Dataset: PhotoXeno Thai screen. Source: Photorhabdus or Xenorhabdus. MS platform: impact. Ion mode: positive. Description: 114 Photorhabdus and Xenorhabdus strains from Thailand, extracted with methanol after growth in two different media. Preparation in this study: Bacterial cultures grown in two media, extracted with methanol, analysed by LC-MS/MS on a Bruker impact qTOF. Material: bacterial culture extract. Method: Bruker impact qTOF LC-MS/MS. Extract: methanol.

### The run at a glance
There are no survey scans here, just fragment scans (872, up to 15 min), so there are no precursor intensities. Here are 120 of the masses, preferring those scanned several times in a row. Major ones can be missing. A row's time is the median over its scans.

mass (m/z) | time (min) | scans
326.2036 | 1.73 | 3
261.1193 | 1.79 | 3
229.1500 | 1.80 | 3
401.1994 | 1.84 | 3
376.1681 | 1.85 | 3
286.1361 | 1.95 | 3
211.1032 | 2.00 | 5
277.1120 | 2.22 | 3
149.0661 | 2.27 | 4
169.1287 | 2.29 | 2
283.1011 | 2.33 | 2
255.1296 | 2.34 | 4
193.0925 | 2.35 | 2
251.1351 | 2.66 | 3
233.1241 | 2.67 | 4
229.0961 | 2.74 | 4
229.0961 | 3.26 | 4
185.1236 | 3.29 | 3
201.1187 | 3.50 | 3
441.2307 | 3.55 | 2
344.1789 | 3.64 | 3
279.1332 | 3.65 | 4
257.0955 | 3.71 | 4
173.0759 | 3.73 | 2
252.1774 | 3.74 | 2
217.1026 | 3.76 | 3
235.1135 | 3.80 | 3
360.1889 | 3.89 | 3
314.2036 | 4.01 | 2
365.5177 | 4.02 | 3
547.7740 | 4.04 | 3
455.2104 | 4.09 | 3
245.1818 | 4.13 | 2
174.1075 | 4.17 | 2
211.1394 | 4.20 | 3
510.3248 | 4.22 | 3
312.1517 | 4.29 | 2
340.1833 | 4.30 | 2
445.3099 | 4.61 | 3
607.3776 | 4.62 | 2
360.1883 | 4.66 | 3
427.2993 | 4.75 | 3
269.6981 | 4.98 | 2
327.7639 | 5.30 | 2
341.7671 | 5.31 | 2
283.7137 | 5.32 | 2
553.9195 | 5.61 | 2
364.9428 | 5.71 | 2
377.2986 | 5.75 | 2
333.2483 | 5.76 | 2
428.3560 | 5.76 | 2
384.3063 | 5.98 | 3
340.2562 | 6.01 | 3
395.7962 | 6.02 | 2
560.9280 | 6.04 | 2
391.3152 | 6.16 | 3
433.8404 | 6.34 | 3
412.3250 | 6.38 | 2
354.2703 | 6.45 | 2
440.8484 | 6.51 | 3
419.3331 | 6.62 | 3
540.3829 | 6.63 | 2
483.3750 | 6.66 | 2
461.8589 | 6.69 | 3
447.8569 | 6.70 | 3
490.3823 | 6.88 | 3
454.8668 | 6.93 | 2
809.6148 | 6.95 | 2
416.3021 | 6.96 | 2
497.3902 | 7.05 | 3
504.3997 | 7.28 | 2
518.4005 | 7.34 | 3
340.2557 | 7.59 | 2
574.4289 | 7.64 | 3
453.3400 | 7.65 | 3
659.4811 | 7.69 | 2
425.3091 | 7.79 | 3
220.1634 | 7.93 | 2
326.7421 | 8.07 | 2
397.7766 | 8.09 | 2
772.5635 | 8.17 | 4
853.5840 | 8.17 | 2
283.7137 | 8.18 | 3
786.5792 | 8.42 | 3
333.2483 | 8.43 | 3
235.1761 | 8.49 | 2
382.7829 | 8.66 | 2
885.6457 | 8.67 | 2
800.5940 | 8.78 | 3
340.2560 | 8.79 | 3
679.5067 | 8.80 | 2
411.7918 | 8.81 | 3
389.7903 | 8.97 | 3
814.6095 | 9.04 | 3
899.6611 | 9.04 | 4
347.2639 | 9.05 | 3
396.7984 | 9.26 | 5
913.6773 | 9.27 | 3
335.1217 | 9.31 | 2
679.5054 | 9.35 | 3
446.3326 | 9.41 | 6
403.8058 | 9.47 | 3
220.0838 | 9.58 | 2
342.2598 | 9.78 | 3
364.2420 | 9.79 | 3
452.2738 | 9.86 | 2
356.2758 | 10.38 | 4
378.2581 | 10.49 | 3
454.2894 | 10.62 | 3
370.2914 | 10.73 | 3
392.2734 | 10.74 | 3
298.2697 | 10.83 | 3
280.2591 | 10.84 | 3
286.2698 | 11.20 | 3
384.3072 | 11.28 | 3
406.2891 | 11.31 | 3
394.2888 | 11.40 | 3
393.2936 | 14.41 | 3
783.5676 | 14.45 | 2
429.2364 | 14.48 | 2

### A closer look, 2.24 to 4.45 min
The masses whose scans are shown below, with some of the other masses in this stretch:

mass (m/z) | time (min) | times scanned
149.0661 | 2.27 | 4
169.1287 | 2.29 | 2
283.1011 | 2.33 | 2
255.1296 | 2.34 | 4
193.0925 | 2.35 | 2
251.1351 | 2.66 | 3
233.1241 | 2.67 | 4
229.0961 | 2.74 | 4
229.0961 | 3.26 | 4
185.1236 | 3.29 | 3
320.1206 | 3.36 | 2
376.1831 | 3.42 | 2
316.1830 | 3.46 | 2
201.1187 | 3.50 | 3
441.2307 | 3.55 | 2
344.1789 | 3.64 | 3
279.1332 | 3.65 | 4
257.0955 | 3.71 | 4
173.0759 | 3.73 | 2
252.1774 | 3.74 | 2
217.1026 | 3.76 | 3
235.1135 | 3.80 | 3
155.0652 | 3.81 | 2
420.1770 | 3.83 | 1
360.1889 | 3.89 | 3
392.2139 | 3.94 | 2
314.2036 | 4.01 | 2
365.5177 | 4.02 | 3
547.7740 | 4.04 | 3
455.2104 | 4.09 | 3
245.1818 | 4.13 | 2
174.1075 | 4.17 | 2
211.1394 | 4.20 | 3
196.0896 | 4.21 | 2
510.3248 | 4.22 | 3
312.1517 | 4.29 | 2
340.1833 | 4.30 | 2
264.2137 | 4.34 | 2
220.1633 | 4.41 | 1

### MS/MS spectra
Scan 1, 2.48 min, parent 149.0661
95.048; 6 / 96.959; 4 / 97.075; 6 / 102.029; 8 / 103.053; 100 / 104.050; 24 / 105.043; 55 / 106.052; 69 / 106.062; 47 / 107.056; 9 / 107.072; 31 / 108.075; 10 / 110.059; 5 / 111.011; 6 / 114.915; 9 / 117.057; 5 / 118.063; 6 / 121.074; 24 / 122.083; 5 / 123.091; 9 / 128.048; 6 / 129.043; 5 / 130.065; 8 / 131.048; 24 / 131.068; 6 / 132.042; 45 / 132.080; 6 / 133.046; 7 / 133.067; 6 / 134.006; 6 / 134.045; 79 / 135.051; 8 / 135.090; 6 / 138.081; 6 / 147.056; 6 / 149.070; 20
Tentative formulas, best first: C6H10N2NaO+, score 0.11. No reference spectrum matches.

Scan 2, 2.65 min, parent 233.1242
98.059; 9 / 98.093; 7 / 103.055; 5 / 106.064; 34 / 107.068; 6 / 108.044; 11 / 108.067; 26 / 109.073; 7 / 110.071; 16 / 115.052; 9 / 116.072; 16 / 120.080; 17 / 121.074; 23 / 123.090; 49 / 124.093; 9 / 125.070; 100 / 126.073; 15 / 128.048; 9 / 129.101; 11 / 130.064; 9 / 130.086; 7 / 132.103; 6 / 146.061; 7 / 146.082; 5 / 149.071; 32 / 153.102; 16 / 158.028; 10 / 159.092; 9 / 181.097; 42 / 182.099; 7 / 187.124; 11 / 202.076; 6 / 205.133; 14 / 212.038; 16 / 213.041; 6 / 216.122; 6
Low-mass fragments fit 132.103 C6H14NO2+. Tentative formulas, best first: C13H17N2O2+, score 0.17. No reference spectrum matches.

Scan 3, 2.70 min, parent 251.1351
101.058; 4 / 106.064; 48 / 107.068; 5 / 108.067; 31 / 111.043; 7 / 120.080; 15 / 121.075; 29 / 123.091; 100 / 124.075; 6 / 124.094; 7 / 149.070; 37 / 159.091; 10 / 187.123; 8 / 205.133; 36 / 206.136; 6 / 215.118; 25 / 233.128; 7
C13H19N2O3+; most likely C13H18N2O3 as [M+H]+. No structure assigned. Confidence 0.99.
Fragment ions: m/z 101.058 C5H9O2+ | m/z 106.064 C7H8N+ | m/z 111.043 C6H7O2+ | m/z 120.080 C8H10N+ | m/z 121.075 C7H9N2+ | m/z 123.091 C7H11N2+ | m/z 124.075 C7H10NO+ | m/z 149.070 C8H9N2O+ | m/z 159.091 C10H11N2+ | m/z 187.123 C12H15N2+ | m/z 205.133 C12H17N2O+ | m/z 215.118 C13H15N2O+ | m/z 233.128 C13H17N2O2+

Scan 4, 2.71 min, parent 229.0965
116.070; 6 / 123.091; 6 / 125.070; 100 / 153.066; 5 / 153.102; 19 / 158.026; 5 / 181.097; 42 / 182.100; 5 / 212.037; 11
C10H17N2O2S+; most likely C10H16N2O2S as [M+H]+. No structure assigned. This scan alone may not settle the call. Confidence 0.71.
Chance of each structure for C10H16N2O2S [M+H]+: cyclo(methionylpropyl), CSCCC1NC(=O)C2CCCN2C1=O (0.33) | something else (0.67)
Fragment ions: m/z 116.070 C5H10NO2+ | m/z 123.091 C7H11N2+ | m/z 125.070 C6H9N2O+ | m/z 153.066 C7H9N2O2+ | m/z 153.102 C8H13N2O+ | m/z 158.026 C6H8NO2S+ | m/z 181.097 C9H13N2O2+

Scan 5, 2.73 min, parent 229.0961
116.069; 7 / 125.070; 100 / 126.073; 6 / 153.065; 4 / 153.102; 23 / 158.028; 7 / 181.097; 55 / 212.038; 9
C10H17N2O2S+; most likely C10H16N2O2S as [M+H]+. No structure assigned. This scan alone may not settle the call. Confidence 0.79.
Chance of each structure for C10H16N2O2S [M+H]+: cyclo(methionylpropyl), CSCCC1NC(=O)C2CCCN2C1=O (0.38) | something else (0.62)
Fragment ions: m/z 116.069 C5H10NO2+ | m/z 125.070 C6H9N2O+ | m/z 153.065 C7H9N2O2+ | m/z 153.102 C8H13N2O+ | m/z 158.028 C6H8NO2S+ | m/z 181.097 C9H13N2O2+

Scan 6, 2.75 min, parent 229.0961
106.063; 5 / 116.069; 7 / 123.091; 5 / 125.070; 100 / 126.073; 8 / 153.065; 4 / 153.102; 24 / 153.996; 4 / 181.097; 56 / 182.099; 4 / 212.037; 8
[M+H]+ of C10H16N2O2S; a weak lead is cyclo(methionylpropyl), CSCCC1NC(=O)C2CCCN2C1=O or something close to it. Confidence 0.54.
Fragment ions: m/z 106.063 C7H8N+ | m/z 116.069 C5H10NO2+ | m/z 123.091 C7H11N2+ | m/z 125.070 C6H9N2O+ | m/z 153.065 C7H9N2O2+ | m/z 153.102 C8H13N2O+ | m/z 181.097 C9H13N2O2+

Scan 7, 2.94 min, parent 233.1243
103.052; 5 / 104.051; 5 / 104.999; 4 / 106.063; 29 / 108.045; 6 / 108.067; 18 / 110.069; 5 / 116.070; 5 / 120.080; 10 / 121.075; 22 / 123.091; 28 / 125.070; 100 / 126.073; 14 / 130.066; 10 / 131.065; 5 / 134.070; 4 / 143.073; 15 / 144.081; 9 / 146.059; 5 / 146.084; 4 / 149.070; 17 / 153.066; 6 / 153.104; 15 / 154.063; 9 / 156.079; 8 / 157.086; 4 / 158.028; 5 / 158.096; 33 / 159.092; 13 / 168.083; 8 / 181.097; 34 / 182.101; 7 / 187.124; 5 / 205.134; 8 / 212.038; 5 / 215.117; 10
This mass peaks at the same time as that of scan 3, and together they fit one molecule, C13H18N2O3, as [M+H]+ there and [M+H-H2O]+ here. So this ion is probably C13H17N2O2+.
Fragment ions: m/z 103.052 C8H7+ | m/z 104.051 C7H6N+ | m/z 106.063 C7H8N+ | m/z 108.045 C6H6NO+ | m/z 116.070 C5H10NO2+ | m/z 120.080 C8H10N+ | m/z 121.075 C7H9N2+ | m/z 123.091 C7H11N2+ | m/z 125.070 C6H9N2O+ | m/z 130.066 C9H8N+ | m/z 144.081 C10H10N+ | m/z 146.059 C9H8NO+ | m/z 149.070 C8H9N2O+ | m/z 153.066 C7H9N2O2+ | m/z 154.063 C11H8N+ | m/z 156.079 C11H10N+ | m/z 158.096 C11H12N+ | m/z 159.092 C10H11N2+ | m/z 181.097 C9H13N2O2+ | m/z 205.134 C12H17N2O+ | m/z 215.117 C13H15N2O+

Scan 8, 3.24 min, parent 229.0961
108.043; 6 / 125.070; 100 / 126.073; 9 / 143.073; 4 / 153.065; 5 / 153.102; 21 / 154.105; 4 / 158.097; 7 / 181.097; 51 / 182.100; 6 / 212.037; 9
[M+H]+ of C10H16N2O2S; a weak lead is cyclo(methionylpropyl), CSCCC1NC(=O)C2CCCN2C1=O or something close to it. Confidence 0.55.
Fragment ions: m/z 108.043 C6H6NO+ | m/z 125.070 C6H9N2O+ | m/z 153.065 C7H9N2O2+ | m/z 153.102 C8H13N2O+ | m/z 181.097 C9H13N2O2+

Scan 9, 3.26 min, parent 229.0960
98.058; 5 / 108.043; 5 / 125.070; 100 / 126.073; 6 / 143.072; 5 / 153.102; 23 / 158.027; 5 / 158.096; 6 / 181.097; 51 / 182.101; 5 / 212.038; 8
Tentative formulas, best first: C13H13N2O2+, score 0.59. Assuming C13H13N2O2+: assigned product ions: 158.096 C11H12N+, 125.070 C6H9N2O+, 108.043 C6H6NO+, 98.058 C5H8NO+. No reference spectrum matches.

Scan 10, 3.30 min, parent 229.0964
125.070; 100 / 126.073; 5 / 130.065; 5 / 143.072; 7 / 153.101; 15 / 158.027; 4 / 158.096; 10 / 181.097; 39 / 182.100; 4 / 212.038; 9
C10H17N2O2S+; most likely C10H16N2O2S as [M+H]+. No structure assigned. This scan alone may not settle the call. Confidence 0.79.
Chance of each structure for C10H16N2O2S [M+H]+: cyclo(methionylpropyl), CSCCC1NC(=O)C2CCCN2C1=O (0.38) | something else (0.62)
Fragment ions: m/z 125.070 C6H9N2O+ | m/z 130.065 C9H8N+ | m/z 153.101 C8H13N2O+ | m/z 158.027 C6H8NO2S+ | m/z 181.097 C9H13N2O2+

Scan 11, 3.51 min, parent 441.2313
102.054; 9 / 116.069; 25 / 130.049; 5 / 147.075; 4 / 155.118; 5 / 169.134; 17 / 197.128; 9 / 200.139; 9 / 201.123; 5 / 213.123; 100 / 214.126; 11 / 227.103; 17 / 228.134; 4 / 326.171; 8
C20H33N4O7+; most likely C20H32N4O7 as [M+H]+. No structure assigned. Confidence 0.99.
Fragment ions: m/z 102.054 C4H8NO2+ | m/z 116.069 C5H10NO2+ | m/z 130.049 C5H8NO3+ | m/z 147.075 C5H11N2O3+ | m/z 155.118 C8H15N2O+ | m/z 169.134 C9H17N2O+ | m/z 197.128 C10H17N2O2+ | m/z 200.139 C9H18N3O2+ | m/z 201.123 C9H17N2O3+ | m/z 213.123 C10H17N2O3+ | m/z 228.134 C10H18N3O3+ | m/z 326.171 C15H24N3O5+

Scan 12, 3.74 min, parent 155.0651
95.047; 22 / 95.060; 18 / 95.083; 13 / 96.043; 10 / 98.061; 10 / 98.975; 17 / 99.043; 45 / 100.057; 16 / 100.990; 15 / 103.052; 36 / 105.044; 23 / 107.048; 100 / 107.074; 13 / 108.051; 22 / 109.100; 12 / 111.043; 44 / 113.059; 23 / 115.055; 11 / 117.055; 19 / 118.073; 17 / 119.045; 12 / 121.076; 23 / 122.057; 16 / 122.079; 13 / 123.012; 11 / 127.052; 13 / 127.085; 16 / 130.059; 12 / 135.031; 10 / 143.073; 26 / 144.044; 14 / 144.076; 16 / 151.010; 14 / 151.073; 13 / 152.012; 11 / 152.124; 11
Losses from the precursor: 2 H2O to 119.045. No confident formula. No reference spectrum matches.

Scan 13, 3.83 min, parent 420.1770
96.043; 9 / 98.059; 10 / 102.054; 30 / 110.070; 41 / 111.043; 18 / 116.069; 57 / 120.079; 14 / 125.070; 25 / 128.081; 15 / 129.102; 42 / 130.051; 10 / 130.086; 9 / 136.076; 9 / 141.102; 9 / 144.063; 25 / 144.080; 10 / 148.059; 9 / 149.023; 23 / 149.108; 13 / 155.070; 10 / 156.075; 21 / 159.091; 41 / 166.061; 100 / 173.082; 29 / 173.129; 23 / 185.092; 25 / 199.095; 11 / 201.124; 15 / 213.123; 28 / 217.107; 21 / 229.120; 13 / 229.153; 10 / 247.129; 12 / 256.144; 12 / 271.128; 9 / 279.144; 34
Low-mass fragments fit 116.069 C5H10NO2+, 102.054 C4H8NO2+. Tentative formulas, best first: C17H30N3O7S+, score 0.11. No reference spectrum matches.

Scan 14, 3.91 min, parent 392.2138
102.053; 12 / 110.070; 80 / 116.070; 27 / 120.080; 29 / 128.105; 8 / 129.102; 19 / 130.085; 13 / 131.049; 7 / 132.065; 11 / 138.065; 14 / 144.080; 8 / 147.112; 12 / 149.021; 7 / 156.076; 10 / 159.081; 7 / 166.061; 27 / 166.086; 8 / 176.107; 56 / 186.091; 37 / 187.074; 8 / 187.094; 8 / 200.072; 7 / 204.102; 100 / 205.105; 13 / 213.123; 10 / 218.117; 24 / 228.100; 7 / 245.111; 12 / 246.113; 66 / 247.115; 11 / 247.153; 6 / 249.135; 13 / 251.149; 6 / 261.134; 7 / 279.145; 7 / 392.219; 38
Low-mass fragments fit 116.070 C5H10NO2+, 102.053 C4H8NO2+. No confident formula. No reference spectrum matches.

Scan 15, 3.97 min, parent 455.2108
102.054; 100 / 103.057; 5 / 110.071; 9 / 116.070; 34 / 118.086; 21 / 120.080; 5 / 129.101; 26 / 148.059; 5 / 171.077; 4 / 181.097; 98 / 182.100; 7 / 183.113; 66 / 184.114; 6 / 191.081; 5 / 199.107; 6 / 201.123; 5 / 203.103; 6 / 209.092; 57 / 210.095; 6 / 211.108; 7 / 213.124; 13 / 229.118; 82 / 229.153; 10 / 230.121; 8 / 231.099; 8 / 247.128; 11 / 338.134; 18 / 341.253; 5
The ion is C20H31N4O8+. Confidence 0.93.
Fragment ions: m/z 102.054 C4H8NO2+ | m/z 110.071 C5H8N3+ | m/z 116.070 C5H10NO2+ | m/z 118.086 C5H12NO2+ | m/z 120.080 C8H10N+ | m/z 148.059 C5H10NO4+ | m/z 171.077 C7H11N2O3+ | m/z 181.097 C9H13N2O2+ | m/z 183.113 C9H15N2O2+ | m/z 191.081 C10H11N2O2+ | m/z 199.107 C9H15N2O3+ | m/z 201.123 C9H17N2O3+ | m/z 203.103 C8H15N2O4+ | m/z 209.092 C10H13N2O3+ | m/z 211.108 C10H15N2O3+ | m/z 229.153 C11H21N2O3+ | m/z 247.128 C10H19N2O5+ | m/z 338.134 C15H20N3O6+

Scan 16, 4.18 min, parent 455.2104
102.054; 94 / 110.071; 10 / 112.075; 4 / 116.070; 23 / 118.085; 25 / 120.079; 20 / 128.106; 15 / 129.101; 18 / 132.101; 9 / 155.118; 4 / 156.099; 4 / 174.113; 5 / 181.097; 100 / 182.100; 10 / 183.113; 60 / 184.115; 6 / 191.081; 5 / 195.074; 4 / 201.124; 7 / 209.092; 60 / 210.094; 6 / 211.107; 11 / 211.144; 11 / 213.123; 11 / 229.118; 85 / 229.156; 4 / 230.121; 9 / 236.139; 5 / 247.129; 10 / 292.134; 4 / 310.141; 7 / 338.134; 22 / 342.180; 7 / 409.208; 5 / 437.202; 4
The ion is C20H31N4O8+. Confidence 0.93.
Fragment ions: m/z 102.054 C4H8NO2+ | m/z 110.071 C5H8N3+ | m/z 112.075 C6H10NO+ | m/z 116.070 C5H10NO2+ | m/z 118.085 C5H12NO2+ | m/z 120.079 C8H10N+ | m/z 128.106 C7H14NO+ | m/z 132.101 C6H14NO2+ | m/z 155.118 C8H15N2O+ | m/z 174.113 C8H16NO3+ | m/z 181.097 C9H13N2O2+ | m/z 183.113 C9H15N2O2+ | m/z 191.081 C10H11N2O2+ | m/z 195.074 C9H11N2O3+ | m/z 201.124 C9H17N2O3+ | m/z 209.092 C10H13N2O3+ | m/z 211.107 C10H15N2O3+ | m/z 213.123 C10H17N2O3+ | m/z 229.156 C16H21O+ | m/z 292.134 C19H18NO2+ | m/z 338.134 C15H20N3O6+ | m/z 342.180 C19H24N3O3+ | m/z 409.208 C19H29N4O6+ | m/z 437.202 C20H29N4O7+

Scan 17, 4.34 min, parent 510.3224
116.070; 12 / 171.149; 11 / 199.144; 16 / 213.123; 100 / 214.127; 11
Likely CC(C)C(N)C(=O)NC(C(=O)NC(C(=O)N1CCCC1C(=O)N1CCCC1C(=O)O)C(C)C)C(C)C or a close isomer (C25H43N5O6, [M+H]+). Confidence 0.78. Likely class: Polypeptides.
Fragment ions: m/z 116.070 C5H10NO2+ | m/z 171.149 C9H19N2O+ | m/z 199.144 C10H19N2O2+ | m/z 213.123 C10H17N2O3+

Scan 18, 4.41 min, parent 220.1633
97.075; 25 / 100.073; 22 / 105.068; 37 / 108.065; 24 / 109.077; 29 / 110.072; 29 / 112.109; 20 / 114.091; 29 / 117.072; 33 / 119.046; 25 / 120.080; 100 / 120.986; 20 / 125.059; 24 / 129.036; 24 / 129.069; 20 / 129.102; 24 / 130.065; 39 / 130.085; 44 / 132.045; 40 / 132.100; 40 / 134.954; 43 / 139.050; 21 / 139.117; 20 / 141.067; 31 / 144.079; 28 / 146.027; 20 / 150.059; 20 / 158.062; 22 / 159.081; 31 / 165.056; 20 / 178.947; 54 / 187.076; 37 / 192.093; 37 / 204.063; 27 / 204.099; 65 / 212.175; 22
No confident formula. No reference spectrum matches.

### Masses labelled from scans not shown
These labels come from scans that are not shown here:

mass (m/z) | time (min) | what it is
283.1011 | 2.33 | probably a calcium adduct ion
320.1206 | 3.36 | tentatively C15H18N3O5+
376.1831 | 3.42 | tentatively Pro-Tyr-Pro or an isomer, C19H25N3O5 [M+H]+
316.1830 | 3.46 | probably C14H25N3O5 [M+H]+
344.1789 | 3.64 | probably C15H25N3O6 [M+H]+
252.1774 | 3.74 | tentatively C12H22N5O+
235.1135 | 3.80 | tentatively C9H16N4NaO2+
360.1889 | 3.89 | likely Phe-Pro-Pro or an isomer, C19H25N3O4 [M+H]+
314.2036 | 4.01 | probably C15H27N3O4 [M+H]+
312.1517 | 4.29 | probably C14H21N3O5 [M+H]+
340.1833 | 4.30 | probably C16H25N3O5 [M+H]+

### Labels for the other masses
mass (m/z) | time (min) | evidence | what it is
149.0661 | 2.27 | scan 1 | unknown
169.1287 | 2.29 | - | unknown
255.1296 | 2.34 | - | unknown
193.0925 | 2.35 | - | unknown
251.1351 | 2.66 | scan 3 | probably C13H18N2O3 [M+H]+
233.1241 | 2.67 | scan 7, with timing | probably [M+H-H2O]+ of the molecule that gives 251.1351 (C13H18N2O3)
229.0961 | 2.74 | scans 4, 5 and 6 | tentatively cyclo(methionylpropyl) or an isomer, C10H16N2O2S [M+H]+
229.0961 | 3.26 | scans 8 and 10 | tentatively cyclo(methionylpropyl) or an isomer, C10H16N2O2S [M+H]+
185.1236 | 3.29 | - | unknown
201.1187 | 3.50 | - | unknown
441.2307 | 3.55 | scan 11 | probably C20H32N4O7 [M+H]+
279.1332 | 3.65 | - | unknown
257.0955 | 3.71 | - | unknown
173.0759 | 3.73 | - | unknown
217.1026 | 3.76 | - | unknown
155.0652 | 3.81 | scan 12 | unknown
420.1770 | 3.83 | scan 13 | unknown
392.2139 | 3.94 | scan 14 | unknown
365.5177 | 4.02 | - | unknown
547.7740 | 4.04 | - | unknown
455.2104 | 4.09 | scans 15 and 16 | C20H31N4O8+
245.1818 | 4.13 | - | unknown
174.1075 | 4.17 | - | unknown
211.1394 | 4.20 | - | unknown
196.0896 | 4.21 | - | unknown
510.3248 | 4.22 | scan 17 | likely CC(C)C(N)C(=O)NC(C(=O)NC(C(=O)N1CCCC1C(=O)N1CCCC1C(=O)O)C(C)C)C(C)C or an isomer, C25H43N5O6 [M+H]+
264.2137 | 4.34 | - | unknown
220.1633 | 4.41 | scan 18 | unknown

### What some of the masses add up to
- At 2.66 min, 2 masses probably come from one molecule, C13H18N2O3: 251.1351 [M+H]+ and 233.1241 [M+H-H2O]+.